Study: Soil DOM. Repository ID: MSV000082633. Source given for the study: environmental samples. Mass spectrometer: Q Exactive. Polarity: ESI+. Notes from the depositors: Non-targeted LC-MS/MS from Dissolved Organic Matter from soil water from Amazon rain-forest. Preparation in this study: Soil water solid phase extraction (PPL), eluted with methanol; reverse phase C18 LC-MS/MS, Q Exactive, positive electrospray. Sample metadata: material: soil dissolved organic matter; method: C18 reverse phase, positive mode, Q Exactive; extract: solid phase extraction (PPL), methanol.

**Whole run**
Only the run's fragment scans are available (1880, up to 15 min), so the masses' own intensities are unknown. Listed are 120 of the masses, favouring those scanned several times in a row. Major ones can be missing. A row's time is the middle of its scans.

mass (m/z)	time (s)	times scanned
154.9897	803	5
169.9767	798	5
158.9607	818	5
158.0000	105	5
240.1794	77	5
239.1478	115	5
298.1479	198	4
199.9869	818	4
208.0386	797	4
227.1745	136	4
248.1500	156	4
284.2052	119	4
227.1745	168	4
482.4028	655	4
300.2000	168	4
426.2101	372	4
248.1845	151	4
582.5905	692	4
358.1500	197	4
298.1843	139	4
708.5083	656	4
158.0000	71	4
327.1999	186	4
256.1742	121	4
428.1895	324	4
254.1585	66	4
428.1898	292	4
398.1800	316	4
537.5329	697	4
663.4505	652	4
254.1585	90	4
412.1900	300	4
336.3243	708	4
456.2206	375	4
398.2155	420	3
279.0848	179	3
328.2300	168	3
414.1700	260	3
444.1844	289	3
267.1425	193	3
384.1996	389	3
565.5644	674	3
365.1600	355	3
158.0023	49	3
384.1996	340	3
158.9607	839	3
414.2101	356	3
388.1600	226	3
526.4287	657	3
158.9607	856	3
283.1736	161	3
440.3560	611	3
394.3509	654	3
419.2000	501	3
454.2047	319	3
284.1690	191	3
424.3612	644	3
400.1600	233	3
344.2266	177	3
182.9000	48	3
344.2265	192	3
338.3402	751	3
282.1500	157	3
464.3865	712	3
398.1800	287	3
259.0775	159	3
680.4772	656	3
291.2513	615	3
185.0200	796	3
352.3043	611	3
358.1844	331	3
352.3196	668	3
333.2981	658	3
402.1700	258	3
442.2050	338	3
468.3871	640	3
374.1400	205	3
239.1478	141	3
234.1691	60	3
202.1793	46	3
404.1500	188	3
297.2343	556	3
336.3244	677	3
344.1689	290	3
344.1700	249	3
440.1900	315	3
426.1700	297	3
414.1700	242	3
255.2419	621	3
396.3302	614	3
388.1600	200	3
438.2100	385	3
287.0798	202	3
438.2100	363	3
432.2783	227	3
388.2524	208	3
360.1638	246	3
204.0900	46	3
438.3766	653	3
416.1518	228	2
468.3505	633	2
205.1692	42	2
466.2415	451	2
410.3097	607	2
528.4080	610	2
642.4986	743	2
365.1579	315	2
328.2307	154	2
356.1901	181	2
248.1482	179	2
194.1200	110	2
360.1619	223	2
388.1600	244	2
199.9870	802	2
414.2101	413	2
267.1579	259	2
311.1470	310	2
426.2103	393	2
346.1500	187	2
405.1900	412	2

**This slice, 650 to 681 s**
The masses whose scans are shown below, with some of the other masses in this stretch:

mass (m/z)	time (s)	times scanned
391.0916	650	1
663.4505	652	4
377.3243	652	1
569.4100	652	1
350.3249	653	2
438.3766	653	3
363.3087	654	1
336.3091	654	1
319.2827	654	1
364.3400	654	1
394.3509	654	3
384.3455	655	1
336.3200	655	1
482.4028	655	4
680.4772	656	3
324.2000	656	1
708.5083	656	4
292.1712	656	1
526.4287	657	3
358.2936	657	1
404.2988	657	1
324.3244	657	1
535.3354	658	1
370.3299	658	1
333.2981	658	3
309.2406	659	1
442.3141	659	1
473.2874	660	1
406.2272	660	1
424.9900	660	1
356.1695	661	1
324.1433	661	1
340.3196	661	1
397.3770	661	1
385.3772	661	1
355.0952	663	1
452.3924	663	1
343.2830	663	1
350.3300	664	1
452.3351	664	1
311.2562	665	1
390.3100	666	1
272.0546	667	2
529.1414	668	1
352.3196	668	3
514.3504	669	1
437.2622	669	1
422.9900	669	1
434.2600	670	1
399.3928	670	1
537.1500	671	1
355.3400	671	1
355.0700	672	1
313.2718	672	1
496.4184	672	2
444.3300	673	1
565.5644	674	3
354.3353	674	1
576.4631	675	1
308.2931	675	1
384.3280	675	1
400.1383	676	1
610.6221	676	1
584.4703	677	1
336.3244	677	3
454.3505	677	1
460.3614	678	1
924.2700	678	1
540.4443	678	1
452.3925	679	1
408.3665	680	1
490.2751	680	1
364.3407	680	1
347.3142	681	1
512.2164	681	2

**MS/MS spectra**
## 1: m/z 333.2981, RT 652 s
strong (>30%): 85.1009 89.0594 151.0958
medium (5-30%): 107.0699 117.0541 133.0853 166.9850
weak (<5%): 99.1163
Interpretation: Composition C19H41O4+; not identified further. (p = 1.00).
Assigned peaks: 151.0958 C6H15O4+; 117.0541 C5H9O3+; 107.0699 C4H11O3+; 85.1009 C6H13+

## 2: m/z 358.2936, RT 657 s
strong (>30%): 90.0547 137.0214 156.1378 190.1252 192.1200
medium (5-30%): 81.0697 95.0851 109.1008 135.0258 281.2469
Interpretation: Composition C20H40NO4+; not identified further. (p = 0.99).
Assigned peaks: 281.2469 C18H33O2+ (C2H7NO2 lost); 156.1378 C9H18NO+; 109.1008 C8H13+; 95.0851 C7H11+; 90.0547 C3H8NO2+; 81.0697 C6H9+

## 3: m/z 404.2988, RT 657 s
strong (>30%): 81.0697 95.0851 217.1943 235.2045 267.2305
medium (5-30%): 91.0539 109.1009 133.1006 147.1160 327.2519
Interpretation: C21H42NO6+; most likely C21H38O6 as [M+NH4]+. No structure assigned. (p = 0.99).
Assigned peaks: 327.2519 C19H35O4+ (C2H7NO2 lost); 267.2305 C17H31O2+; 217.1943 C16H25+; 147.1160 C11H15+; 133.1006 C10H13+; 109.1009 C8H13+; 95.0851 C7H11+; 91.0539 C7H7+; 81.0697 C6H9+

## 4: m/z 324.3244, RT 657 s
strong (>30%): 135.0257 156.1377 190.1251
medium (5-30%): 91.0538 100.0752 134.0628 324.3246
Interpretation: Ion formula probably C21H42NO+. Another ion of the same compound would help confirm this. Some main peaks are unassigned, so the spectrum may be mixed.

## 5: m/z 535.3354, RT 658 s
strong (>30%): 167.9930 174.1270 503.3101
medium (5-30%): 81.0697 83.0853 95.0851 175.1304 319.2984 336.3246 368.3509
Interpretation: Losses from the precursor: CH4O to 503.3101. By mass alone: 174.1270 C12H16N+, 95.0851 C7H11+, 83.0853 C6H11+, 81.0697 C6H9+.

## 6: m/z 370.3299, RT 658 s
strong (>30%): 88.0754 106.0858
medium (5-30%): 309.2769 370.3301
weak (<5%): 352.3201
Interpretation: Lipid FA 18:1 amide of diethanolamine (C22H43NO3, [M+H]+); chains and positions are not fixed. (p = 0.92).
Assigned peaks: 370.3301 C22H44NO3+ precursor; 309.2769 C20H37O2+ (C2H7NO lost); 106.0858 C4H12NO2+; 88.0754 C4H10NO+

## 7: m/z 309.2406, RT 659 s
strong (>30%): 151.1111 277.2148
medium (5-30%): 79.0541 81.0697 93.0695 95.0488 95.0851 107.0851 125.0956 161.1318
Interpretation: Probably FA 18:3;O methyl ester, C19H32O3, as [M+H]+. (p = 0.75).
Assigned peaks: 277.2148 C18H29O2+ (CH4O lost); 161.1318 C12H17+; 151.1111 C10H15O+; 125.0956 C8H13O+; 107.0851 C8H11+; 95.0851 C7H11+; 95.0488 C6H7O+; 93.0695 C7H9+; 81.0697 C6H9+; 79.0541 C6H7+

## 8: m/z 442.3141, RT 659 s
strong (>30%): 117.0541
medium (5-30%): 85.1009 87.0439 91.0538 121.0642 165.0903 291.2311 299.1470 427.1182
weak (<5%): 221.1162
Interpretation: Tentatively CCCCCCCCCc1ccc(OCCOCCOCCOCC(=O)OC)cc1 or a related isomer (C24H40O6, [M+NH4]+). (p = 0.52). Class: Phenol ethers.
Assigned peaks: 299.1470 C15H23O6+; 291.2311 C19H31O2+; 165.0903 C10H13O2+; 121.0642 C8H9O+; 117.0541 C5H9O3+; 91.0538 C7H7+; 87.0439 C4H7O2+; 85.1009 C6H13+
Possible structures for C24H40O6 [M+NH4]+ (probability): CCCCCCCCCc1ccc(OCCOCCOCCOCC(=O)OC)cc1: 0.43; CCCCCCC(C)(C)c1ccc(OCCOCCOCCOCC(=O)OC)cc1 (in silico): 0.04; not listed: 0.53

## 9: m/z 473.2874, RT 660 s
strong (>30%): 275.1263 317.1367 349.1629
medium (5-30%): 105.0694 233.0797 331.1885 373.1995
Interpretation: Composition C28H41O6+; not identified further. (p = 0.98).
Assigned peaks: 373.1995 C22H29O5+; 349.1629 C19H25O6+; 331.1885 C20H27O4+; 317.1367 C18H21O5+; 275.1263 C16H19O4+; 233.0797 C13H13O4+; 105.0694 C8H9+

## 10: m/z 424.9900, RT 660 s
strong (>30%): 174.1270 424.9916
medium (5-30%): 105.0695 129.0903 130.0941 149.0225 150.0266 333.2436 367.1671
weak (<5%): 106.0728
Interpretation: By mass alone: 174.1270 C12H16N+, 129.0903 C7H13O2+, 105.0695 C8H9+.

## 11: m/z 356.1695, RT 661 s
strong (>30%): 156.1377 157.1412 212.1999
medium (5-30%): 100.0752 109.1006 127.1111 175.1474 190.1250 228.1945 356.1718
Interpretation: By mass alone: 156.1377 C9H18NO+, 127.1111 C8H15O+, 109.1006 C8H13+, 100.0752 C5H10NO+.

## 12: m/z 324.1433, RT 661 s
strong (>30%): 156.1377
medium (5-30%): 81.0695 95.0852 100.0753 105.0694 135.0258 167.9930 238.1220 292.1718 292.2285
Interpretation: Ranked ion formulas (unconfirmed): C17H26NOS2+ 0.56; C16H22NO6+ 0.15. If right, neutral C17H25NOS2, [M+H]+. Assuming C17H26NOS2+: peaks explained: 292.1718 C17H26NOS+, 167.9930 C7H6NS2+, 156.1377 C9H18NO+, 135.0258 C8H7S+, 105.0694 C8H9+, 100.0753 C5H10NO+, 95.0852 C7H11+, 81.0695 C6H9+.

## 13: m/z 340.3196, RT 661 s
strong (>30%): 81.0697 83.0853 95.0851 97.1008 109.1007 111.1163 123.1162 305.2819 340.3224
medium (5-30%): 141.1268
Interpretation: Composition C21H42NO2+; not identified further. (p = 0.99).
Assigned peaks: 340.3224 C21H42NO2+ precursor; 305.2819 C21H37O+ (H2O + NH3 lost); 141.1268 C9H17O+; 123.1162 C9H15+; 111.1163 C8H15+; 109.1007 C8H13+; 97.1008 C7H13+; 95.0851 C7H11+; 83.0853 C6H11+; 81.0697 C6H9+

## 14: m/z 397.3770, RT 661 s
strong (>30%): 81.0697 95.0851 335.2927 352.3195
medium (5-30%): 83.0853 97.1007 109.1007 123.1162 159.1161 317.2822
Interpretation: Ranked ion formulas (unconfirmed): C24H49N2O2+ 0.15. Losses from the precursor: C2H7N to 352.3195. By mass alone: 159.1161 C12H15+, 123.1162 C9H15+, 109.1007 C8H13+, 97.1007 C7H13+, 95.0851 C7H11+, 83.0853 C6H11+, 81.0697 C6H9+.

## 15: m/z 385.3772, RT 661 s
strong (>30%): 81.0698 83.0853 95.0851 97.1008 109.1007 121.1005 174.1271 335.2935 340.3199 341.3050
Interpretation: Ranked ion formulas (unconfirmed): C23H49N2O2+ 0.36. Losses from the precursor: C2H7N to 340.3199. By mass alone: 174.1271 C12H16N+, 121.1005 C9H13+, 109.1007 C8H13+, 97.1008 C7H13+, 95.0851 C7H11+, 83.0853 C6H11+, 81.0698 C6H9+.

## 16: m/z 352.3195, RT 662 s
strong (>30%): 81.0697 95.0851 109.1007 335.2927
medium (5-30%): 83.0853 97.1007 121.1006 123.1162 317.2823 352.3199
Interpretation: Composition C22H42NO2+; not identified further. (p = 1.00).
Assigned peaks: 352.3199 C22H42NO2+ precursor; 335.2927 C22H39O2+ (NH3 lost); 317.2823 C22H37O+ (H2O + NH3 lost); 123.1162 C9H15+; 121.1006 C9H13+; 109.1007 C8H13+; 97.1007 C7H13+; 95.0851 C7H11+; 83.0853 C6H11+; 81.0697 C6H9+

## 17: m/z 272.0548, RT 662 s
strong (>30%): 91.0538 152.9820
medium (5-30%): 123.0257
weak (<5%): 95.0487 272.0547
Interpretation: The ion is best explained as C15H14NS2+.
Assigned peaks: 272.0547 C15H14NS2+ precursor; 152.9820 C7H5S2+; 123.0257 C7H7S+; 91.0538 C7H7+

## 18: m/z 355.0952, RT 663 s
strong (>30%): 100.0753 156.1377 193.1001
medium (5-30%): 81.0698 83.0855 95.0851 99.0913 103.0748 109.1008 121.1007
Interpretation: Ranked ion formulas (unconfirmed): C17H21Cl2N2O2+ 0.10. By mass alone: 121.1007 C9H13+, 109.1008 C8H13+, 103.0748 C5H11O2+, 100.0753 C5H10NO+, 99.0913 C5H11N2+, 95.0851 C7H11+, 83.0855 C6H11+, 81.0698 C6H9+.

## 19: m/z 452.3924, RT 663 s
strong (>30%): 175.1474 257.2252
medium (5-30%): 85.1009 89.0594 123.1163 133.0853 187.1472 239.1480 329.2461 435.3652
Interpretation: Composition C24H54NO6+; not identified further. (p = 0.94).
Assigned peaks: 435.3652 C24H51O6+ (NH3 lost); 239.1480 C10H23O6+; 187.1472 C14H19+; 175.1474 C13H19+; 123.1163 C9H15+; 85.1009 C6H13+

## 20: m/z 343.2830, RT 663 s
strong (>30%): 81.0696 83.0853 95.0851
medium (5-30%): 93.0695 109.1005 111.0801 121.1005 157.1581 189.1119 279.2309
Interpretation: C20H39O4+; most likely C20H38O4 as [M+H]+. No structure assigned. (p = 0.99).
Assigned peaks: 279.2309 C18H31O2+; 189.1119 C9H17O4+; 157.1581 C10H21O+; 121.1005 C9H13+; 111.0801 C7H11O+; 109.1005 C8H13+; 95.0851 C7H11+; 93.0695 C7H9+; 83.0853 C6H11+; 81.0696 C6H9+

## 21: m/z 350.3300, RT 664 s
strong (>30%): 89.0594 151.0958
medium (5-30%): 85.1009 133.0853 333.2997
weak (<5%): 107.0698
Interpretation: By mass alone: 133.0853 C6H13O3+, 89.0594 C4H9O2+, 85.1009 C6H13+.

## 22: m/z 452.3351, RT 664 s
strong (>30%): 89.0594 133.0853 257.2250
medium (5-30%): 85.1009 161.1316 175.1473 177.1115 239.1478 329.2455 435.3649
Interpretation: C26H46NO5+; most likely C26H42O5 as [M+NH4]+. No structure assigned. (p = 0.93).
Assigned peaks: 257.2250 C19H29+; 175.1473 C13H19+; 161.1316 C12H17+; 85.1009 C6H13+
Possible structures for C26H42O5 [M+NH4]+ (probability): CC(C)C1=CC2=C(CC1)C1(C)CCCC(C)(C(=O)OCCOCCOCCO)C1CC2: 0.39; C=CC1(C)CCC2C(=CCC3C(C)(C(=O)OCCOCCOCCO)CCCC23C)C1: 0.17; not listed: 0.44

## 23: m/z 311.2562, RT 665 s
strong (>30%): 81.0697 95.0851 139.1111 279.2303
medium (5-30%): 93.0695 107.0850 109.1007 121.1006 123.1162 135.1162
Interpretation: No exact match. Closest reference: FA 18:2;O ([M+H]+ 297.2424), shifted by +14.0157 (+CH2). Likely C19H34O3, observed as [M+H]+. The formula is firmer than the structure.
Assigned peaks: 279.2303 C18H31O2+ (CH4O lost); 139.1111 C9H15O+; 135.1162 C10H15+; 123.1162 C9H15+; 121.1006 C9H13+; 109.1007 C8H13+; 107.0850 C8H11+; 95.0851 C7H11+; 93.0695 C7H9+; 81.0697 C6H9+

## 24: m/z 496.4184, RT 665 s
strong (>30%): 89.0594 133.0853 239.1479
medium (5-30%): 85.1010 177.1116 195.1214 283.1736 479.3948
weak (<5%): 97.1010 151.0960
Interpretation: Tentatively 3,6,9,12,15,18-Hexaoxadotriacontan-1-ol, CCCCCCCCCCCCCCOCCOCCOCCOCCOCCOCCO or a related isomer (C26H54O7, [M+NH4]+). (p = 0.57).
Assigned peaks: 283.1736 C12H27O7+; 239.1479 C10H23O6+; 195.1214 C8H19O5+; 151.0960 C6H15O4+; 97.1010 C7H13+; 85.1010 C6H13+

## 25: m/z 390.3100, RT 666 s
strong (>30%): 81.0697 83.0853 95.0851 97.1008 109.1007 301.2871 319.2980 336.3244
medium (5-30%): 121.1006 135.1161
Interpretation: By mass alone: 135.1161 C10H15+, 121.1006 C9H13+, 109.1007 C8H13+, 97.1008 C7H13+, 95.0851 C7H11+, 83.0853 C6H11+, 81.0697 C6H9+.

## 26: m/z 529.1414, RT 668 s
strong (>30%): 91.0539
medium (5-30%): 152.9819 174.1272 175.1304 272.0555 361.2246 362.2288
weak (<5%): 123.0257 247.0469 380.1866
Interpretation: By mass alone: 174.1272 C12H16N+, 91.0539 C7H7+.

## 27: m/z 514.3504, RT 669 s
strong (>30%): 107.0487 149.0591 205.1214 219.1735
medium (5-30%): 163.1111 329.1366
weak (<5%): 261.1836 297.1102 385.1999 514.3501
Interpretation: Composition C31H48NO5+; not identified further. (p = 0.95).
Assigned peaks: 514.3501 C31H48NO5+ precursor; 385.1999 C23H29O5+; 329.1366 C19H21O5+; 261.1836 C17H25O2+; 219.1735 C15H23O+; 205.1214 C13H17O2+; 163.1111 C11H15O+; 149.0591 C9H9O2+; 107.0487 C7H7O+

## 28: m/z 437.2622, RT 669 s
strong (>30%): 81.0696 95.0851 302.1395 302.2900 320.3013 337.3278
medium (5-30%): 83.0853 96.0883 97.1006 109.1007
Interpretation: By mass alone: 109.1007 C8H13+, 97.1006 C7H13+, 95.0851 C7H11+, 83.0853 C6H11+, 81.0696 C6H9+.

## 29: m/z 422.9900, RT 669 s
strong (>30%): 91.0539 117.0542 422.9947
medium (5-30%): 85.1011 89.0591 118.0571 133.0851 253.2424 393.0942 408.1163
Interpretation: By mass alone: 133.0851 C6H13O3+, 117.0542 C5H9O3+, 91.0539 C7H7+, 89.0591 C4H9O2+, 85.1011 C6H13+.

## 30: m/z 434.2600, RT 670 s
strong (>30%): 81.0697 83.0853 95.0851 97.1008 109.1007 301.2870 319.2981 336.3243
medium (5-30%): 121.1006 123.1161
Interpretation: By mass alone: 123.1161 C9H15+, 121.1006 C9H13+, 109.1007 C8H13+, 97.1008 C7H13+, 95.0851 C7H11+, 83.0853 C6H11+, 81.0697 C6H9+.

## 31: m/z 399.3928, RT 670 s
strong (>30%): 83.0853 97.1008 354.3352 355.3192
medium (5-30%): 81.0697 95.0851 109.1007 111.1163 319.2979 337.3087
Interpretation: Losses from the precursor: C2H7N to 354.3352. By mass alone: 111.1163 C8H15+, 109.1007 C8H13+, 97.1008 C7H13+, 95.0851 C7H11+, 83.0853 C6H11+, 81.0697 C6H9+.

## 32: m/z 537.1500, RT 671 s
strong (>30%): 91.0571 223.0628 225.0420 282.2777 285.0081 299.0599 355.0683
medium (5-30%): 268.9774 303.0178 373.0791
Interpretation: Likely siloxane background ion. (p = 0.95)

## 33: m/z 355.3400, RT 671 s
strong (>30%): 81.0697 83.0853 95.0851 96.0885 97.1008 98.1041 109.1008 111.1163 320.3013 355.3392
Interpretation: By mass alone: 111.1163 C8H15+, 109.1008 C8H13+, 97.1008 C7H13+, 95.0851 C7H11+, 83.0853 C6H11+, 81.0697 C6H9+.

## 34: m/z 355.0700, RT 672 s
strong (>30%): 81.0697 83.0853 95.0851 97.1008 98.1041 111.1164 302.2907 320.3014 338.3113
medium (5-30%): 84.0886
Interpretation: By mass alone: 111.1164 C8H15+, 97.1008 C7H13+, 95.0851 C7H11+, 83.0853 C6H11+, 81.0697 C6H9+.

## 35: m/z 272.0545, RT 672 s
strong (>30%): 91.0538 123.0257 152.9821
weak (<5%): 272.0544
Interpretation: Ranked ion formulas (unconfirmed): C15H14NS2+ 0.87. If right, neutral C15H13NS2, [M+H]+. Assuming C15H14NS2+: peaks explained: 152.9821 C7H5S2+, 123.0257 C7H7S+, 91.0538 C7H7+.

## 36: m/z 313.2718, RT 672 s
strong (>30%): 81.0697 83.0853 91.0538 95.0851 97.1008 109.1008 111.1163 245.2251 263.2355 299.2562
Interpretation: Composition C19H37O3+; not identified further. (p = 1.00).
Assigned peaks: 299.2562 C18H35O3+ (CH2 lost); 263.2355 C18H31O+; 245.2251 C18H29+; 111.1163 C8H15+; 109.1008 C8H13+; 97.1008 C7H13+; 95.0851 C7H11+; 91.0538 C7H7+; 83.0853 C6H11+; 81.0697 C6H9+

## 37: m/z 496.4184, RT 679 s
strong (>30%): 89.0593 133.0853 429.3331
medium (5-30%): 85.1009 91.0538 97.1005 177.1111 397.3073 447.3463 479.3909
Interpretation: Tentatively 3,6,9,12,15,18-Hexaoxadotriacontan-1-ol, CCCCCCCCCCCCCCOCCOCCOCCOCCOCCOCCO or a related isomer (C26H54O7, [M+NH4]+). (p = 0.56). Class: Organooxygen compounds.
Assigned peaks: 479.3909 C26H55O7+ (NH3 lost); 97.1005 C7H13+; 91.0538 C7H7+; 85.1009 C6H13+

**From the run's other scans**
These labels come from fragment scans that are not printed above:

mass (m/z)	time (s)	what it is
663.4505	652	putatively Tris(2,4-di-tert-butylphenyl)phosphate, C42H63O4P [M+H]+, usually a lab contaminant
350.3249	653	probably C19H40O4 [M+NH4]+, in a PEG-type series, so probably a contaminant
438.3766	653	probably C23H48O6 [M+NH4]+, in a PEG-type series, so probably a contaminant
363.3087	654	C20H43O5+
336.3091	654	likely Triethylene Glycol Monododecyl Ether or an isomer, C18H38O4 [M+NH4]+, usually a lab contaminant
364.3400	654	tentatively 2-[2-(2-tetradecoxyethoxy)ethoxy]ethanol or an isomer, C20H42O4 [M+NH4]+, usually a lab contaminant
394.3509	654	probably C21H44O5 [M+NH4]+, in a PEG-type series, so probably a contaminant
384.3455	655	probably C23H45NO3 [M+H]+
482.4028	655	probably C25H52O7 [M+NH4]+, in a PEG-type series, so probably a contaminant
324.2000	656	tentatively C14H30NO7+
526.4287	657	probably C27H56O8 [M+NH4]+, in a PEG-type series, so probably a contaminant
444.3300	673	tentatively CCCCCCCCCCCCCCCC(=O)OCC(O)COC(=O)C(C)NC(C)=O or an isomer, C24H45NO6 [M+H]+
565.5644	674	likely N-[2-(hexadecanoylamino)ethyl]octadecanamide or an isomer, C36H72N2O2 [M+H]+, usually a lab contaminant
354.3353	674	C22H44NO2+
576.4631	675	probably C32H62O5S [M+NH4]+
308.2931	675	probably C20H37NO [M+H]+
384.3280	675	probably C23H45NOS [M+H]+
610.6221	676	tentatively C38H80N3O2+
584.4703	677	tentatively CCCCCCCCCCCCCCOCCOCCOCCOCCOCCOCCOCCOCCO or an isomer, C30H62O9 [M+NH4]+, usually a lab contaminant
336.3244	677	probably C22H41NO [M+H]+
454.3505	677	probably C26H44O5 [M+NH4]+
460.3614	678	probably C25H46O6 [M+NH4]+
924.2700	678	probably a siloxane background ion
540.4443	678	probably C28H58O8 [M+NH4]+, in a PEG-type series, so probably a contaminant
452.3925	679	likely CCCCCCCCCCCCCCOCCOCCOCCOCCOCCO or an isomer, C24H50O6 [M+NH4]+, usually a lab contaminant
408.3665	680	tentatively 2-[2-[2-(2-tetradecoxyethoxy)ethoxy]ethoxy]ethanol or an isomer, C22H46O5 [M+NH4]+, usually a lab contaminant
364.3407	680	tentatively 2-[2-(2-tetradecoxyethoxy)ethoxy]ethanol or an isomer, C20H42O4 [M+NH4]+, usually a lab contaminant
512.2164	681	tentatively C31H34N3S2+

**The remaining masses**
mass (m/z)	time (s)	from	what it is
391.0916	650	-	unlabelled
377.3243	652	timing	probably [M+H]+ of the molecule that gives 394.3509 (C21H44O5), in a PEG-type series, so probably a contaminant
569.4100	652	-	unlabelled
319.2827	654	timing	probably [M+H]+ of the molecule that gives 336.3091 (likely Triethylene Glycol Monododecyl Ether or an isomer), usually a lab contaminant
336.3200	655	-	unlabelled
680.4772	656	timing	probably [M+NH4]+ of the molecule that gives 663.4505 (putatively Tris(2,4-di-tert-butylphenyl)phosphate), usually a lab contaminant
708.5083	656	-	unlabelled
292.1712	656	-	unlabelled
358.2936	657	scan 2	C20H40NO4+
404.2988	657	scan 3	probably C21H38O6 [M+NH4]+
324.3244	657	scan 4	tentatively C21H42NO+ (the spectrum may be mixed)
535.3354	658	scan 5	unlabelled
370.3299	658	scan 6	FA 18:1 amide of diethanolamine, C22H43NO3 [M+H]+, usually a lab contaminant
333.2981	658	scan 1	C19H41O4+
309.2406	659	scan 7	likely FA 18:3;O methyl ester, C19H32O3 [M+H]+
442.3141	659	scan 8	tentatively CCCCCCCCCc1ccc(OCCOCCOCCOCC(=O)OC)cc1 or an isomer, C24H40O6 [M+NH4]+, usually a lab contaminant
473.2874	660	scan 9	C28H41O6+
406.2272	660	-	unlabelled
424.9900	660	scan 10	unlabelled
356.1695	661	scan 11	unlabelled
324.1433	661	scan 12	unlabelled
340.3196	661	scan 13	C21H42NO2+
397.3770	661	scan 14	unlabelled
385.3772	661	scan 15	unlabelled
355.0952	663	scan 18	unlabelled
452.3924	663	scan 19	C24H54NO6+, in a PEG-type series, so probably a contaminant
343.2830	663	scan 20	probably C20H38O4 [M+H]+
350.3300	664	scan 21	unlabelled
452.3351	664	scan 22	probably C26H42O5 [M+NH4]+
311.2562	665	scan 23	probably C19H34O3 [M+H]+
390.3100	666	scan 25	unlabelled
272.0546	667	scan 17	C15H14NS2+
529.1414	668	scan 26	unlabelled
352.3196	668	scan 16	C22H42NO2+
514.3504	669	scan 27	C31H48NO5+
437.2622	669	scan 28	unlabelled
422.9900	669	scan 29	unlabelled
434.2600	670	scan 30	unlabelled
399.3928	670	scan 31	unlabelled
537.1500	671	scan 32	probably a siloxane background ion
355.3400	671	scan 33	unlabelled
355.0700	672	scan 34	unlabelled
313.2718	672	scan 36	C19H37O3+
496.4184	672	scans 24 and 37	tentatively 3,6,9,12,15,18-Hexaoxadotriacontan-1-ol or an isomer, C26H54O7 [M+NH4]+, usually a lab contaminant
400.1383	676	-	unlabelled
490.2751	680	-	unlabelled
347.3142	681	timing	probably [M+H]+ of the molecule that gives 364.3407 (tentatively 2-[2-(2-tetradecoxyethoxy)ethoxy]ethanol or an isomer), usually a lab contaminant

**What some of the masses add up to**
- At 652 s, 2 masses probably come from one molecule, putatively Tris(2,4-di-tert-butylphenyl)phosphate (C42H63O4P), usually a lab contaminant: 663.4505 [M+H]+ and 680.4772 [M+NH4]+.
- At 654 s, 2 masses probably come from one molecule, likely Triethylene Glycol Monododecyl Ether or an isomer (C18H38O4), usually a lab contaminant: 336.3091 [M+NH4]+ and 319.2827 [M+H]+.
- At 654 s, 2 masses probably come from one molecule, C21H44O5, in a PEG-type series, so probably a contaminant: 394.3509 [M+NH4]+ and 377.3243 [M+H]+.
- At 680 s, 2 masses probably come from one molecule, tentatively 2-[2-(2-tetradecoxyethoxy)ethoxy]ethanol or an isomer (C20H42O4), usually a lab contaminant: 364.3407 [M+NH4]+ and 347.3142 [M+H]+.